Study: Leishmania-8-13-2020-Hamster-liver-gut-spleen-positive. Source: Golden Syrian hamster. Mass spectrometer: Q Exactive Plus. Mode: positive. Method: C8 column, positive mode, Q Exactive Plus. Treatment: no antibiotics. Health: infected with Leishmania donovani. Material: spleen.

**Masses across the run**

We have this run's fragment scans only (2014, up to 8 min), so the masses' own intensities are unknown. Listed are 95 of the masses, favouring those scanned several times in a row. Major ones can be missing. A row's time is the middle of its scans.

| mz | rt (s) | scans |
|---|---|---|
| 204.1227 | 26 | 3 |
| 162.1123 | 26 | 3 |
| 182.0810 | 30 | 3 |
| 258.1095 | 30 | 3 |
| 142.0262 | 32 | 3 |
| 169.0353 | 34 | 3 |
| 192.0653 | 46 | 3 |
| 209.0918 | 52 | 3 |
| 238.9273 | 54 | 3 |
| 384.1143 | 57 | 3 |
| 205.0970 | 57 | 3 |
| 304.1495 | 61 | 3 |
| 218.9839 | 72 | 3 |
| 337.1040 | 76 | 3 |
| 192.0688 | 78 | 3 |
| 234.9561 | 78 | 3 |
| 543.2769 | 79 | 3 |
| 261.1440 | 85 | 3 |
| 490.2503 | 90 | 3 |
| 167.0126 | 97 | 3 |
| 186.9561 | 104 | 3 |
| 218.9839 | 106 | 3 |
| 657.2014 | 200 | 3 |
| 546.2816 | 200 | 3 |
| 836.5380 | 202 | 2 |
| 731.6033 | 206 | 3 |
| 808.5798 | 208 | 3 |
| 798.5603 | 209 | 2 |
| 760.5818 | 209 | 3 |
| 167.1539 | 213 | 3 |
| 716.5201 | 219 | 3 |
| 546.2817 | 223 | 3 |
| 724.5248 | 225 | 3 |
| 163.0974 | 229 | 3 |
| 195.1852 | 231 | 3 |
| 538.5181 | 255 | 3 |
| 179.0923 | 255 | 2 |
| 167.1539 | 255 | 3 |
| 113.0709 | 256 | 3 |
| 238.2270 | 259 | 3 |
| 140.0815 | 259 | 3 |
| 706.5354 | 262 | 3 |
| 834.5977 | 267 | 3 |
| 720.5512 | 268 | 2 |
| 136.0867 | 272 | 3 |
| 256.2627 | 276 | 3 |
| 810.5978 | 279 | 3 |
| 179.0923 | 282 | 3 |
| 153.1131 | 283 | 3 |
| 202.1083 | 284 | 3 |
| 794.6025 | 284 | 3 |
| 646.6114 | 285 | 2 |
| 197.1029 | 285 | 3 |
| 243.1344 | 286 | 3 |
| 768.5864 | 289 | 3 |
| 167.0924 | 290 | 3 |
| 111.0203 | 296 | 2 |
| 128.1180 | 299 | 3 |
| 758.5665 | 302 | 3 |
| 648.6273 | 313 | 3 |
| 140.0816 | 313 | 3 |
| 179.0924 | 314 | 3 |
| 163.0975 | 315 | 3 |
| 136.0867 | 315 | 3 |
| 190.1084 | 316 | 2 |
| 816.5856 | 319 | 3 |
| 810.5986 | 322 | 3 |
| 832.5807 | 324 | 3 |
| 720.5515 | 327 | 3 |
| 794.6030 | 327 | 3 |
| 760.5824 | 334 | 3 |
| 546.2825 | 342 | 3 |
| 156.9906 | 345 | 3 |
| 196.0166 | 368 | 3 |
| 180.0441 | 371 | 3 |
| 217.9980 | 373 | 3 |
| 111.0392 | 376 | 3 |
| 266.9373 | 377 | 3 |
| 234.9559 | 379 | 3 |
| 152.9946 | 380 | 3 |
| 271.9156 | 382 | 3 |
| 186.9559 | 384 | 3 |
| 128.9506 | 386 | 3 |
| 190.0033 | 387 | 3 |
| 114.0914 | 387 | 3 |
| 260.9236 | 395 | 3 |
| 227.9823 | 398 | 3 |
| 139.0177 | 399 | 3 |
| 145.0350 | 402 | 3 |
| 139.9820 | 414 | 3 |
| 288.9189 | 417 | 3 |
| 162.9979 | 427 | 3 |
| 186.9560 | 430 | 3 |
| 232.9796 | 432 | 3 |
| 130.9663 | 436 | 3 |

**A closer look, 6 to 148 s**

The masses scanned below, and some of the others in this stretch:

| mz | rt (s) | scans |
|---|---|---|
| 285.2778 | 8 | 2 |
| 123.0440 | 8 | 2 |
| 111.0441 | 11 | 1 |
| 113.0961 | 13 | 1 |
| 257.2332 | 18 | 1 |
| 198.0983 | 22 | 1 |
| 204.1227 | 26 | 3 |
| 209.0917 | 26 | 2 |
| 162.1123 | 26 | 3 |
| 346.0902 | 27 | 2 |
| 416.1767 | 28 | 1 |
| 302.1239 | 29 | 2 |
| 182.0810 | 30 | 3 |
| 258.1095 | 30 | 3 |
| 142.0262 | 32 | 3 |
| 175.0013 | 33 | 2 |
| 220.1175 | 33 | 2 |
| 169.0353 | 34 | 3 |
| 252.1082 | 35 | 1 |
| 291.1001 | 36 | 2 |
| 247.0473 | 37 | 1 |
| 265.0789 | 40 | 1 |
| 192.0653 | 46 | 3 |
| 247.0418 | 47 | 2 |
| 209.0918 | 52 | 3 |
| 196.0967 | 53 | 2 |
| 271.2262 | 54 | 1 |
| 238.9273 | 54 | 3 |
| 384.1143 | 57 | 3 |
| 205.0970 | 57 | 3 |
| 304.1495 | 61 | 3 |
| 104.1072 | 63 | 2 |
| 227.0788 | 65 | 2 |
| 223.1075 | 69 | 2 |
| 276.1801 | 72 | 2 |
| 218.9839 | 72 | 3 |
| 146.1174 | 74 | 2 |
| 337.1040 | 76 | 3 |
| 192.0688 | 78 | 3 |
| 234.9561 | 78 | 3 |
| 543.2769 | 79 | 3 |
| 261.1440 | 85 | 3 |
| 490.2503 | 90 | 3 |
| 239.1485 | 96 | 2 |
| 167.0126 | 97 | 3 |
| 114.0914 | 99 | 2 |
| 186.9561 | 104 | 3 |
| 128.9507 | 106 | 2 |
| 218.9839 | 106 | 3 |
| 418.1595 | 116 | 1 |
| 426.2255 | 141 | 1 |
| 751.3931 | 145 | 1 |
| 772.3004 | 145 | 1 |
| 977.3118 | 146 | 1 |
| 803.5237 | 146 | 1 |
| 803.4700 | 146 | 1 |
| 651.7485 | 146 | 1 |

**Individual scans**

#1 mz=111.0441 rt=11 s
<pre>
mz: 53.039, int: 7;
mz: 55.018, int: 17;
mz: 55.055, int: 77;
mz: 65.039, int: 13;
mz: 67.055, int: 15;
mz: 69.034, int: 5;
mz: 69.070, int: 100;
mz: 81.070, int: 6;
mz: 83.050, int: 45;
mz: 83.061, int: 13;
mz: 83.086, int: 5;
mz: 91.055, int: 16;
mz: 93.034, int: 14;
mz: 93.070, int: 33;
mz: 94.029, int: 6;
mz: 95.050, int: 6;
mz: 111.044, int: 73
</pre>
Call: Ion C6H7O2+, likely [M+H]+ of C6H6O2; structure open. Confidence 0.74.

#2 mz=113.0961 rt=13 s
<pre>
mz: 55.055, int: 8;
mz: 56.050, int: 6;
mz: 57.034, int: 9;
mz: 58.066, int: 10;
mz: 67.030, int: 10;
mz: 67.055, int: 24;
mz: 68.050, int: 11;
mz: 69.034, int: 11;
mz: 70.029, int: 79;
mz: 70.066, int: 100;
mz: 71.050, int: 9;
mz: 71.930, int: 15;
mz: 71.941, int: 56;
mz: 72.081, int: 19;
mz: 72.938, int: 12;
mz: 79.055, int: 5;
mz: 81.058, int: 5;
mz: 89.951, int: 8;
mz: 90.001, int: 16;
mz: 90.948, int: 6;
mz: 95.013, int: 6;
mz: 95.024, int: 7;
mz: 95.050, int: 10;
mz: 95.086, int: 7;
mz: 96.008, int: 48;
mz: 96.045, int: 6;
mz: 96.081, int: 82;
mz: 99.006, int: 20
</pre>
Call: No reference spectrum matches. No formula scored well. Precursor loses C2H6O to 67.055. By mass alone: 72.081 C4H10N+, 70.066 C4H8N+, 69.034 C4H5O+, 68.050 C4H6N+, 67.055 C5H7+. Possible markers: 70.066 (proline immonium).

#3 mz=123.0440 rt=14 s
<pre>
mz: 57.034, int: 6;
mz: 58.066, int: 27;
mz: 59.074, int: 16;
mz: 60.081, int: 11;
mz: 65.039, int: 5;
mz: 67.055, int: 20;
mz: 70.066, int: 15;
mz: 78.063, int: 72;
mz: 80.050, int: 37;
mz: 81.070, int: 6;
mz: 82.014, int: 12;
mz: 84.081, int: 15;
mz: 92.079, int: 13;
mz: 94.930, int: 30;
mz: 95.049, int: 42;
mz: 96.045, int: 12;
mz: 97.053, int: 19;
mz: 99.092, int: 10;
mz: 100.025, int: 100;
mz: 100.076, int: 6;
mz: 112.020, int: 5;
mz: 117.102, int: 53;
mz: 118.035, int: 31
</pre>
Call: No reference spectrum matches. No formula scored well. Precursor loses CO to 95.049. By mass alone: 95.049 C6H7O+, 67.055 C5H7+, 60.081 C3H10N+, 58.066 C3H8N+, 57.034 C3H5O+.

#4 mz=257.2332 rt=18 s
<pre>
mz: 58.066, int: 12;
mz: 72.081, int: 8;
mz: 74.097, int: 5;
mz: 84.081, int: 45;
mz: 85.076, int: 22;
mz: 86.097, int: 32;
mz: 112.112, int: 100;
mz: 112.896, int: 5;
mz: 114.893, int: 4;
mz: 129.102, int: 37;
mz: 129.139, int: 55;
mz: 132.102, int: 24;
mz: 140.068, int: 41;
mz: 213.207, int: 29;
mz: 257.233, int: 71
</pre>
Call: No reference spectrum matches. Candidate ion formulas, none certain: C13H29N4O+, score 0.69. The first would be C13H28N4O as [M+H]+. By mass alone: 129.139 C7H17N2+, 112.112 C7H14N+, 86.097 C5H12N+, 85.076 C4H9N2+, 84.081 C5H10N+. Possible markers: 86.097 (leucine or isoleucine immonium), 84.081 (lysine or pipecolate immonium).

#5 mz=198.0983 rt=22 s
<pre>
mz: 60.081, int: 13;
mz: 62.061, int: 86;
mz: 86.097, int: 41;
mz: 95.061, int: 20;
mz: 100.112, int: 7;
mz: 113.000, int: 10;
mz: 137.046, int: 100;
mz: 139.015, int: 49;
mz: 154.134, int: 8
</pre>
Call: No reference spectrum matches. No formula scored well. By mass alone: 95.061 C5H7N2+, 62.061 C2H8NO+, 60.081 C3H10N+.

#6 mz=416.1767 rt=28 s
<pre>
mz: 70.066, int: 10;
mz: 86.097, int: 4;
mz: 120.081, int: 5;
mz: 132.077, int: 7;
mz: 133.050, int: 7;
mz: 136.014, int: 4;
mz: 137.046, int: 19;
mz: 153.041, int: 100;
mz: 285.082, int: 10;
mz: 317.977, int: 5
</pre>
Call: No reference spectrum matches. No formula scored well. By mass alone: 120.081 C8H10N+, 70.066 C4H8N+.

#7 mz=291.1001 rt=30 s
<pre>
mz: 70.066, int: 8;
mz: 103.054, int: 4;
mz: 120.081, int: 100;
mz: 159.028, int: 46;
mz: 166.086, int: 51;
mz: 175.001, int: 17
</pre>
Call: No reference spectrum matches. Candidate ion formulas, none certain: C11H19N2O5S+, score 0.38. By mass alone: 120.081 C8H10N+, 70.066 C4H8N+. Possible markers: 120.081 (phenylalanine immonium).

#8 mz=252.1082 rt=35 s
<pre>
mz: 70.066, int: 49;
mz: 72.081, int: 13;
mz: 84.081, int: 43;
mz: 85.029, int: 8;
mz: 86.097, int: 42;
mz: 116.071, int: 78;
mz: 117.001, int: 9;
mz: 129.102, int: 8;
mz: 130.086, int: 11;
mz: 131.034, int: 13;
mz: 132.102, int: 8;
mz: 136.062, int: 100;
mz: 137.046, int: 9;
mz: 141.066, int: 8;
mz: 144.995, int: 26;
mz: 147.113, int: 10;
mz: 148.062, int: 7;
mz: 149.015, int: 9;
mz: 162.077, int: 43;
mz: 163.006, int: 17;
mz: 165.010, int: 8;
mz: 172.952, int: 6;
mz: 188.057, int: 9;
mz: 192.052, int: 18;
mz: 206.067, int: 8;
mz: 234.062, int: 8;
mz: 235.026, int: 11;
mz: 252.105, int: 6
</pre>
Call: Ion C10H14N5O3+, likely [M+H]+ of C10H13N5O3; structure open. A better scan would help confirm this. Confidence 0.83.

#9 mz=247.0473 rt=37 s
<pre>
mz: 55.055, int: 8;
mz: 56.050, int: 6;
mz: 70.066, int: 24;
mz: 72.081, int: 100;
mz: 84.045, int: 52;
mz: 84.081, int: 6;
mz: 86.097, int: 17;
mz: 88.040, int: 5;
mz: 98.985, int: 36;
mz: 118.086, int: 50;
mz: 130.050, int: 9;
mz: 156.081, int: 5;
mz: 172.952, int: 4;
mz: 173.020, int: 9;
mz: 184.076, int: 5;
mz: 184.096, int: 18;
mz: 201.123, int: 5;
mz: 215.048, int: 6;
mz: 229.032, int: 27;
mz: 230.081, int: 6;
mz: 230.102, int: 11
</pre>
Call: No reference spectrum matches. Candidate ion formulas, none certain: C8H12N2O5P+, score 0.38. By mass alone: 130.050 C5H8NO3+, 84.045 C4H6NO+, 72.081 C4H10N+, 70.066 C4H8N+, 55.055 C4H7+. Possible markers: 84.045 (glutamate or glutamine fragment), 70.066 (proline immonium).

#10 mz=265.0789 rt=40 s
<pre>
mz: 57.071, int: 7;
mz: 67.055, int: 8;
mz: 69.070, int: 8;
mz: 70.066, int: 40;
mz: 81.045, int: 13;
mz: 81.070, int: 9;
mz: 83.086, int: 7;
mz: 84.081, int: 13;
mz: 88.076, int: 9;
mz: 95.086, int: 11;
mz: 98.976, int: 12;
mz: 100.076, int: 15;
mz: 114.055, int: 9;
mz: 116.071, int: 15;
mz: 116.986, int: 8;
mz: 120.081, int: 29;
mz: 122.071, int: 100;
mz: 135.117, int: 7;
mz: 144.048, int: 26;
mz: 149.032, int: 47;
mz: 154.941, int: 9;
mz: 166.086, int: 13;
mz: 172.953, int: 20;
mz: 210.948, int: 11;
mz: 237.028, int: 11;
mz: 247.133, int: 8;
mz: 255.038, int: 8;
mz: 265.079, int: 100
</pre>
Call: [M+Na]+ of C10H14N2O5; a weak lead is Thymidine, Cc1cn(C2CC(O)C(CO)O2)c(=O)[nH]c1=O or something close to it. A better scan would help confirm this. Confidence 0.60.
Structure candidates for C10H14N2O5 [M+Na]+, most likely first: Thymidine, Cc1cn(C2CC(O)C(CO)O2)c(=O)[nH]c1=O, p=47%; Cc1cn(C2OCC(O)C2CO)c(=O)nc1O, p=4%; other, p=49%

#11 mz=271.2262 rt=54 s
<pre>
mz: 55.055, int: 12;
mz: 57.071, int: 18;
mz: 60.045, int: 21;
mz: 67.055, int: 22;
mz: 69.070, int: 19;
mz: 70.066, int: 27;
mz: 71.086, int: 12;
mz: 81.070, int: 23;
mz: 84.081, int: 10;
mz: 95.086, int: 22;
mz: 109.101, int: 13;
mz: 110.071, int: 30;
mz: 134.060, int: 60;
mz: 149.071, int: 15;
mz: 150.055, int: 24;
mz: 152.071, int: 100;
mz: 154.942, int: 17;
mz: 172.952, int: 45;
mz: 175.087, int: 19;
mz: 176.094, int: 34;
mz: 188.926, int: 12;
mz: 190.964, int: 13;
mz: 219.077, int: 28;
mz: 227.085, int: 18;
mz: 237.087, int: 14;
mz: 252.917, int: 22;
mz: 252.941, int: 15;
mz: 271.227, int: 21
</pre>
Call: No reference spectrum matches. No formula scored well. By mass alone: 95.086 C7H11+, 81.070 C6H9+, 70.066 C4H8N+, 67.055 C5H7+, 60.045 C2H6NO+. Possible markers: 70.066 (proline immonium).

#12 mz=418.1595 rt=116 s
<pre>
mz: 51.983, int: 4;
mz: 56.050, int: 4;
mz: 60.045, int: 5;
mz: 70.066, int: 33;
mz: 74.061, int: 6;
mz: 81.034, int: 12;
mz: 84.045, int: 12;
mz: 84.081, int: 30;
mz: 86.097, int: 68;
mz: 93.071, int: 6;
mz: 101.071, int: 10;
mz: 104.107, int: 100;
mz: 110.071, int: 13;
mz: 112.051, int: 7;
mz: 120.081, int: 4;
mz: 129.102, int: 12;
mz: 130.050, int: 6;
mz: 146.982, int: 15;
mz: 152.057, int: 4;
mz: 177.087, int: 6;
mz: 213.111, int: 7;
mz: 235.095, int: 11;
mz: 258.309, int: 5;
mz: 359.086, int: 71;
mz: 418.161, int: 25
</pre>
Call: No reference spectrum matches. No formula scored well. By mass alone: 110.071 C5H8N3+, 104.107 C5H14NO+, 86.097 C5H12N+, 84.081 C5H10N+, 70.066 C4H8N+. Possible markers: 104.107 (choline), 86.097 (leucine or isoleucine immonium), 84.081 (lysine or pipecolate immonium).

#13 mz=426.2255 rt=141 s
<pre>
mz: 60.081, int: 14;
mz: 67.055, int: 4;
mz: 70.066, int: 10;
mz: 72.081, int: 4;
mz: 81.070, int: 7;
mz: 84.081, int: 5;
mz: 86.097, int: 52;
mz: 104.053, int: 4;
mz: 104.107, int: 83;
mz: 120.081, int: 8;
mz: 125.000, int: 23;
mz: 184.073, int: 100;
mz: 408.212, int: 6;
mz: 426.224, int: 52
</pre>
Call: A weak lead: LPC 10:1;O, C18H36NO8P, [M+H]+. Confidence 0.59.

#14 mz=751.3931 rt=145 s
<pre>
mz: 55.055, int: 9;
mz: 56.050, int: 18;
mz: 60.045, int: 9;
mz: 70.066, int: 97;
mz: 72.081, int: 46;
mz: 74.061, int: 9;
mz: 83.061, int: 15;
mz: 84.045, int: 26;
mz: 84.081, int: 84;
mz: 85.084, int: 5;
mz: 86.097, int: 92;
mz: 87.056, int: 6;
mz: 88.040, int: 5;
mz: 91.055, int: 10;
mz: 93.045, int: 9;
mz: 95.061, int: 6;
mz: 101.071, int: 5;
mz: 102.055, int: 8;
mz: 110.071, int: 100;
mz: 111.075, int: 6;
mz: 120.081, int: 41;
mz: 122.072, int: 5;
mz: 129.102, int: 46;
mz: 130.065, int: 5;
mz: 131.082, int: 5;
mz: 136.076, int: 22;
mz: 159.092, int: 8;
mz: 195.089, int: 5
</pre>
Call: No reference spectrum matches. No formula scored well. By mass alone: 110.071 C5H8N3+, 86.097 C5H12N+, 84.081 C5H10N+, 72.081 C4H10N+, 70.066 C4H8N+. Possible markers: 110.071 (histidine immonium), 86.097 (leucine or isoleucine immonium), 84.081 (lysine or pipecolate immonium).

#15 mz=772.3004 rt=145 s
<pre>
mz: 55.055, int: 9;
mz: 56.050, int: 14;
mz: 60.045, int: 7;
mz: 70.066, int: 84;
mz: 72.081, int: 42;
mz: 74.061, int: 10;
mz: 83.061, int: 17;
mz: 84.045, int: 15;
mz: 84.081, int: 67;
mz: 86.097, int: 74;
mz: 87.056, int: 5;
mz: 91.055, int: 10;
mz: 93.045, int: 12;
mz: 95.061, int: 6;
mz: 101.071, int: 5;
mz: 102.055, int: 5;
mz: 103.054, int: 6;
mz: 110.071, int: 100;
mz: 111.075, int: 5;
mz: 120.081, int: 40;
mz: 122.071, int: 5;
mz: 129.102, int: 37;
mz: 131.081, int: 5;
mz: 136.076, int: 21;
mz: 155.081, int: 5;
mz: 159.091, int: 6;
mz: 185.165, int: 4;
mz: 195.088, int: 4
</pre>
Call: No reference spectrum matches. No formula scored well. By mass alone: 110.071 C5H8N3+, 86.097 C5H12N+, 84.081 C5H10N+, 72.081 C4H10N+, 70.066 C4H8N+. Possible markers: 110.071 (histidine immonium), 86.097 (leucine or isoleucine immonium), 84.081 (lysine or pipecolate immonium).

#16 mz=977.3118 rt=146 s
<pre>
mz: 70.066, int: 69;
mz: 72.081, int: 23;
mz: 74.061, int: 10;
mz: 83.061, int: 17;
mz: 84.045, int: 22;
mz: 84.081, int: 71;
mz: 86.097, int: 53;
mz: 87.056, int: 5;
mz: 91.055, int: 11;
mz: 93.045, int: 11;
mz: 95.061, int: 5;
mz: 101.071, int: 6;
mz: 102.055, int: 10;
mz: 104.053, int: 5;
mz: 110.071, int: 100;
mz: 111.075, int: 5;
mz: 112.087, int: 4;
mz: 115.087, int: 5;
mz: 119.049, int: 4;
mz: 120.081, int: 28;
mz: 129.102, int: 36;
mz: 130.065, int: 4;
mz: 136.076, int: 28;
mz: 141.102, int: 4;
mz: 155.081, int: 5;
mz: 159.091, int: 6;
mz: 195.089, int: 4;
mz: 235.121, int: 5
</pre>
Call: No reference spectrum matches. No formula scored well. By mass alone: 120.081 C8H10N+, 110.071 C5H8N3+, 86.097 C5H12N+, 84.081 C5H10N+, 70.066 C4H8N+. Possible markers: 120.081 (phenylalanine immonium), 110.071 (histidine immonium), 86.097 (leucine or isoleucine immonium).

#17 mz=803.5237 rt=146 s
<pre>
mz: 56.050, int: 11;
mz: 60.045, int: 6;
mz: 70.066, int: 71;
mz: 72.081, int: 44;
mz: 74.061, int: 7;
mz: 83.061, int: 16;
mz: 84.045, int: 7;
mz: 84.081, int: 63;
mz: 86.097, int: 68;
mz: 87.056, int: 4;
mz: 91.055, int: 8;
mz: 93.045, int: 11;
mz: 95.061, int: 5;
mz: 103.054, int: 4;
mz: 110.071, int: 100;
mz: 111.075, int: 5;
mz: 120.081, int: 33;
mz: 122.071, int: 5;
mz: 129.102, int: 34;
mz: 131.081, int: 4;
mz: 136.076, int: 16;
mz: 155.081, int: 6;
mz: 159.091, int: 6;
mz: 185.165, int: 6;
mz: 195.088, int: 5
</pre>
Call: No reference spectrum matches. No formula scored well. By mass alone: 110.071 C5H8N3+, 86.097 C5H12N+, 84.081 C5H10N+, 72.081 C4H10N+, 70.066 C4H8N+. Possible markers: 110.071 (histidine immonium), 86.097 (leucine or isoleucine immonium), 84.081 (lysine or pipecolate immonium).

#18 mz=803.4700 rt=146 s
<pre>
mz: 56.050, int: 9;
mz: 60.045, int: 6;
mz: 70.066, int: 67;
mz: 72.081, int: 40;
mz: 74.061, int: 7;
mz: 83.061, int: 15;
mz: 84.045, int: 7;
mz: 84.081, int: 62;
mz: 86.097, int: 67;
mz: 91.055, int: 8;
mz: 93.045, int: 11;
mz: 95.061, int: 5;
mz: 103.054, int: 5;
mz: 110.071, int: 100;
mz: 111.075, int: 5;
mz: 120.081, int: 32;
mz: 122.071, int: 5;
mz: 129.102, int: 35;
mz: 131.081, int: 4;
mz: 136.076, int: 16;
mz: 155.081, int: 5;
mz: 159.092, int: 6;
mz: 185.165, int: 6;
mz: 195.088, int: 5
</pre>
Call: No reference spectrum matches. No formula scored well. By mass alone: 110.071 C5H8N3+, 86.097 C5H12N+, 84.081 C5H10N+, 72.081 C4H10N+, 70.066 C4H8N+. Possible markers: 110.071 (histidine immonium), 86.097 (leucine or isoleucine immonium), 84.081 (lysine or pipecolate immonium).

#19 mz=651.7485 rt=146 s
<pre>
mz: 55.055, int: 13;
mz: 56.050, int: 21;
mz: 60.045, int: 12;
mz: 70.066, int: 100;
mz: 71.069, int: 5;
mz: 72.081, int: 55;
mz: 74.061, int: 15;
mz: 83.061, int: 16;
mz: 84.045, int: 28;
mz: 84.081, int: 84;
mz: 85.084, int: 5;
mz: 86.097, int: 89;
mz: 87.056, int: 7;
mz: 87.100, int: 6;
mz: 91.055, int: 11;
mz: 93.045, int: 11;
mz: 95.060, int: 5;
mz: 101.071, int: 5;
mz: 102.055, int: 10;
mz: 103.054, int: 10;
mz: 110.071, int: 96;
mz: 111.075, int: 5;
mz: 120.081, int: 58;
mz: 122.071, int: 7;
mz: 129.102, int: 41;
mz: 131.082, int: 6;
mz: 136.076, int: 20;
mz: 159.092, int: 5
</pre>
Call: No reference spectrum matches. No formula scored well. By mass alone: 120.081 C8H10N+, 110.071 C5H8N3+, 86.097 C5H12N+, 84.081 C5H10N+, 70.066 C4H8N+. Possible markers: 120.081 (phenylalanine immonium), 110.071 (histidine immonium), 84.081 (lysine or pipecolate immonium).

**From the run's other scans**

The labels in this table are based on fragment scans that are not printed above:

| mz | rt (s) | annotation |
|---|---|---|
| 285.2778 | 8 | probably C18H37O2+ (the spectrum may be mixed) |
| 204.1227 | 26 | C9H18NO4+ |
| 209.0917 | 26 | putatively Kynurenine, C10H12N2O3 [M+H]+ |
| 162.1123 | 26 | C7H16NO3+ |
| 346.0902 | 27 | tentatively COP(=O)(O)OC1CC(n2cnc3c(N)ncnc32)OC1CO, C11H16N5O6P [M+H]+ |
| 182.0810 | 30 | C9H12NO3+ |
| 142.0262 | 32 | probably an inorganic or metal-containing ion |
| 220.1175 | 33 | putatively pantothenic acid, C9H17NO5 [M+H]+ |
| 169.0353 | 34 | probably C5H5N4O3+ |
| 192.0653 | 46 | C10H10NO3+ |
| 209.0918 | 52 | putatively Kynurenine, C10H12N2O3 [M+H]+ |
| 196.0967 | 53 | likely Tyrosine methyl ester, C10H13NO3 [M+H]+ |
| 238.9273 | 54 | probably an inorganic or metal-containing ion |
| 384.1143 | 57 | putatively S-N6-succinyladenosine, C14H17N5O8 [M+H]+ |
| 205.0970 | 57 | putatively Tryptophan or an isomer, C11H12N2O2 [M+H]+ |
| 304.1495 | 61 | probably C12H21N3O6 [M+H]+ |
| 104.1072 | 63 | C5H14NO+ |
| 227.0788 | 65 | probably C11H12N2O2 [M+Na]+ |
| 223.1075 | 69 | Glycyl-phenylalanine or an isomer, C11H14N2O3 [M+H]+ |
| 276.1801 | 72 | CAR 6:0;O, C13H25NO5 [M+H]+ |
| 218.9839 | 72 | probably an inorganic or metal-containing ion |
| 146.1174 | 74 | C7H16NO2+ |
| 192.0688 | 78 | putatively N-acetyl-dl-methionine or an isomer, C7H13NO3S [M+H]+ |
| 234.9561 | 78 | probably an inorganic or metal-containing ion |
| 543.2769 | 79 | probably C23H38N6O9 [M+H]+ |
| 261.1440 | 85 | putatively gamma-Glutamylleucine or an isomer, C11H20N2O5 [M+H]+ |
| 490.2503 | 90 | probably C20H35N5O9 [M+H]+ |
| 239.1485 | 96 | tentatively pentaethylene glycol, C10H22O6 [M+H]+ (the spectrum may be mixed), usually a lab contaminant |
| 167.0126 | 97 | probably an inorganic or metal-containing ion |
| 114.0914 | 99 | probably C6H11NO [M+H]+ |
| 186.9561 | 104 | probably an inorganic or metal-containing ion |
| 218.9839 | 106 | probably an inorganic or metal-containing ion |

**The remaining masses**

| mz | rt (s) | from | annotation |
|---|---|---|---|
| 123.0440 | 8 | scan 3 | unknown |
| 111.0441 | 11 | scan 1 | probably C6H6O2 [M+H]+ |
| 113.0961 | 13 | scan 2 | unknown |
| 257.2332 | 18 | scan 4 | unknown |
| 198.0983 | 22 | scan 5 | unknown |
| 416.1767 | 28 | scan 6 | unknown |
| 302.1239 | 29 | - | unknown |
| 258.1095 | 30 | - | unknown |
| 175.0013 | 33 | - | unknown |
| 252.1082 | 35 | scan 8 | probably C10H13N5O3 [M+H]+ |
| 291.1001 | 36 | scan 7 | unknown |
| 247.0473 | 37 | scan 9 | unknown |
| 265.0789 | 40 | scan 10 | tentatively Thymidine or an isomer, C10H14N2O5 [M+Na]+ |
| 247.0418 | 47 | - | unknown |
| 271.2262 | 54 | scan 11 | unknown |
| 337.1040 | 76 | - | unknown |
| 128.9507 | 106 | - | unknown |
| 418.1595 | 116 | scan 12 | unknown |
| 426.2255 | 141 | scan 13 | tentatively LPC 10:1;O, C18H36NO8P [M+H]+ |
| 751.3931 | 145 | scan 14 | unknown |
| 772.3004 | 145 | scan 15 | unknown |
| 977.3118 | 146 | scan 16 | unknown |
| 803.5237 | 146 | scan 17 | unknown |
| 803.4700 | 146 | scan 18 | unknown |
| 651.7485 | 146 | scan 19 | unknown |